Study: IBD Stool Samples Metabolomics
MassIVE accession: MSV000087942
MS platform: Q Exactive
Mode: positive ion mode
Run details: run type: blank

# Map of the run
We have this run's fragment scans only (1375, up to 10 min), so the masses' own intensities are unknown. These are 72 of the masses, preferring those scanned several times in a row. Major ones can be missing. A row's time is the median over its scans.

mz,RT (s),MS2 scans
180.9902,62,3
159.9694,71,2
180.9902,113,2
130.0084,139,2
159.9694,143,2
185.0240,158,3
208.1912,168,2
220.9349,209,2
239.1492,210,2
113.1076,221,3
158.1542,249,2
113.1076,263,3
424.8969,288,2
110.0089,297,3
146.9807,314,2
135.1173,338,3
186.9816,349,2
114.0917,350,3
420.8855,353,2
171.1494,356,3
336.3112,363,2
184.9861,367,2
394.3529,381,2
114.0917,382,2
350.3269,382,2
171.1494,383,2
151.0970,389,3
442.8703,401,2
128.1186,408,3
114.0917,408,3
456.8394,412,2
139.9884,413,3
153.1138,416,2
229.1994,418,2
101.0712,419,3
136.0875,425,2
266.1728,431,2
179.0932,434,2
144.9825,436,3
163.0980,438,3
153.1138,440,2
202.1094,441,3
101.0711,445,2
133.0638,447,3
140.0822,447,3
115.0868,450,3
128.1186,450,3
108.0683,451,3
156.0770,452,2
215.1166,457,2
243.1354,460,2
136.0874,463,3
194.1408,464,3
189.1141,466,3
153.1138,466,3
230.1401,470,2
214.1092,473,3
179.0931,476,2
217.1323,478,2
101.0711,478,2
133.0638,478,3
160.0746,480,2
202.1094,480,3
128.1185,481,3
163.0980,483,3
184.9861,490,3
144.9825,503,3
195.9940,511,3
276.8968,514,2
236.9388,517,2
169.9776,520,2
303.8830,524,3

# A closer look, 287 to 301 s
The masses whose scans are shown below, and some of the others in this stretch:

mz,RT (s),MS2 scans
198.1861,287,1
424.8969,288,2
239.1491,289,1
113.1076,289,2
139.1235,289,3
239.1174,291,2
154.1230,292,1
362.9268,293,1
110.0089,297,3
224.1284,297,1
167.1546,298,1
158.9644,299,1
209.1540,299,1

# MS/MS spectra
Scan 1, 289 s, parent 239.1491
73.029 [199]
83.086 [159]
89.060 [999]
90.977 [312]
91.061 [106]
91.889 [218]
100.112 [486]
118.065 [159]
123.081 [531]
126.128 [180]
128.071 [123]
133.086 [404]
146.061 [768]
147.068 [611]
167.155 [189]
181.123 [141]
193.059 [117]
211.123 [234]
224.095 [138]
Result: Likely pentaethylene glycol, OCCOCCOCCOCCOCCO (C10H22O6, [M+H]+).

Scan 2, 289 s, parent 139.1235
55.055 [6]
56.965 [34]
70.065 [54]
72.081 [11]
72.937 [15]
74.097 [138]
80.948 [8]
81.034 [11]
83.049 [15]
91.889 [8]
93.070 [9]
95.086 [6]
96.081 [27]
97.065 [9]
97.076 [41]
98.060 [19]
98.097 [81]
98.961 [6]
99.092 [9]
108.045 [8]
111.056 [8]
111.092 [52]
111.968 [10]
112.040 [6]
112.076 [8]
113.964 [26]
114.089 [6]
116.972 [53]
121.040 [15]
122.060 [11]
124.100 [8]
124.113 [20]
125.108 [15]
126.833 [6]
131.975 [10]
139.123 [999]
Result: Best ion formula, uncertain: C8H15N2+. This scan alone may not settle the call. Estimated probability 0.86.
Fragment ions: 55.055 C4H7+ loss of C4H8N2 | 70.065 C4H8N+ loss of C4H7N | 72.081 C4H10N+ loss of C4H5N | 74.097 C4H12N+ loss of C4H3N | 93.070 C7H9+ loss of CH6N2 | 95.086 C7H11+ loss of CH4N2 | 96.081 C6H10N+ loss of C2H5N | 97.076 C5H9N2+ loss of C3H6 | 98.097 C6H12N+ loss of C2H3N | 99.092 C5H11N2+ loss of C3H4 | 111.092 C6H11N2+ loss of C2H4 | 125.108 C7H13N2+ loss of CH2 | 139.123 C8H15N2+ (precursor)

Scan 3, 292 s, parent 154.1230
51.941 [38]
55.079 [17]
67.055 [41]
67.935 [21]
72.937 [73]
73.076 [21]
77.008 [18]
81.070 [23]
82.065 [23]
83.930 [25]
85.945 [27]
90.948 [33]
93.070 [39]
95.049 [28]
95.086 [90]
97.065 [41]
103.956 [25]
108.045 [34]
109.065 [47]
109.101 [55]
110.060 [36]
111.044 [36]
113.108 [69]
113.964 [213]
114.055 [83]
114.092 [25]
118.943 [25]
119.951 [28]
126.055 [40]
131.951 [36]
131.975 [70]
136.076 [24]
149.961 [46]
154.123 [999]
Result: Best ion formula, uncertain: C9H16NO+. This scan alone may not settle the call.

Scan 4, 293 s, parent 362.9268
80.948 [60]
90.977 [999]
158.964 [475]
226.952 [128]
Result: Likely salt cluster ion. Estimated probability 0.94.

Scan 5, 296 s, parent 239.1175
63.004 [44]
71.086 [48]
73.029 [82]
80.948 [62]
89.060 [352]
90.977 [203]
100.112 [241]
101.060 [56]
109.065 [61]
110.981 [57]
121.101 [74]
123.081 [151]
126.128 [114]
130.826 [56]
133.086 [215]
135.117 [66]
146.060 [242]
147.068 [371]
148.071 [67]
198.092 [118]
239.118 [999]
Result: Best ion formula, uncertain: C15H15N2O+. This scan alone may not settle the call.

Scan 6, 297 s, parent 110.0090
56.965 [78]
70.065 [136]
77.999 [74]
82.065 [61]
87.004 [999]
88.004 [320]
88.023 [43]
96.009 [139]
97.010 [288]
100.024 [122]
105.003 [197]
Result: Reads as magnesium adduct ion (MgC3H4NO2+). Estimated probability 0.94.

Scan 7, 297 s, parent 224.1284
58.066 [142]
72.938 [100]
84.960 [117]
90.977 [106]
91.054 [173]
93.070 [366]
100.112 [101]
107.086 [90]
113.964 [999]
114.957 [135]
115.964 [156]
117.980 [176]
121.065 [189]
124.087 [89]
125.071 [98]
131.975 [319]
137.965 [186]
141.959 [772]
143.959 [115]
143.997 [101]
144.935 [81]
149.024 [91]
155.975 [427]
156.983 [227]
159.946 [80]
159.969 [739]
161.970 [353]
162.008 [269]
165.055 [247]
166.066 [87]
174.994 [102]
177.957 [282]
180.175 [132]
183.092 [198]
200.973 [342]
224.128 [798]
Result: Best ion formula, uncertain: C12H18NO3+. The call may need more than this one scan. Some main peaks are unassigned, so the spectrum may be mixed.

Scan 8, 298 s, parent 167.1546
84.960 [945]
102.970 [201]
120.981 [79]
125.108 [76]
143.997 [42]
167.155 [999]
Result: Best ion formula, uncertain: C10H19N2+. The call may need more than this one scan. Some main peaks are unassigned, so the spectrum may be mixed.

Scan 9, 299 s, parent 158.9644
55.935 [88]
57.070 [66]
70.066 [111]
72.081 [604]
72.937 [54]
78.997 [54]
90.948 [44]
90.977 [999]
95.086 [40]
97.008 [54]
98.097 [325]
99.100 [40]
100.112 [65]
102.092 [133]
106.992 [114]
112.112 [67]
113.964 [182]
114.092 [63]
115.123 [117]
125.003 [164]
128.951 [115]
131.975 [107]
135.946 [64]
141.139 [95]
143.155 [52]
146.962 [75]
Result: No confident formula. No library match.

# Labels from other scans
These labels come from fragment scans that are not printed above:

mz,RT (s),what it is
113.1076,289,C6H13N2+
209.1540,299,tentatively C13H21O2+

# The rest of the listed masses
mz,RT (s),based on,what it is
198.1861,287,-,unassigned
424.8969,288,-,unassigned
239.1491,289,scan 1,"likely pentaethylene glycol, C10H22O6 [M+H]+, usually a lab contaminant"
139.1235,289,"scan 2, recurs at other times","tentatively C8H15N2+ (perhaps background, or a peak's tail)"
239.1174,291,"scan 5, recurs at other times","tentatively C15H15N2O+ (perhaps background, or a peak's tail)"
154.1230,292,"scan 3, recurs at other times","tentatively C9H16NO+ (perhaps background, or a peak's tail)"
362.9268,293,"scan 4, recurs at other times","probably a salt cluster ion (perhaps background, or a peak's tail)"
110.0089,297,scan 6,probably a magnesium adduct ion
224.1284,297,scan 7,tentatively C12H18NO3+ (the spectrum may be mixed)
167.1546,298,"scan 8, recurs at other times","tentatively C10H19N2+ (the spectrum may be mixed) (perhaps background, or a peak's tail)"
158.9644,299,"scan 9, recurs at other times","unassigned (perhaps background, or a peak's tail)"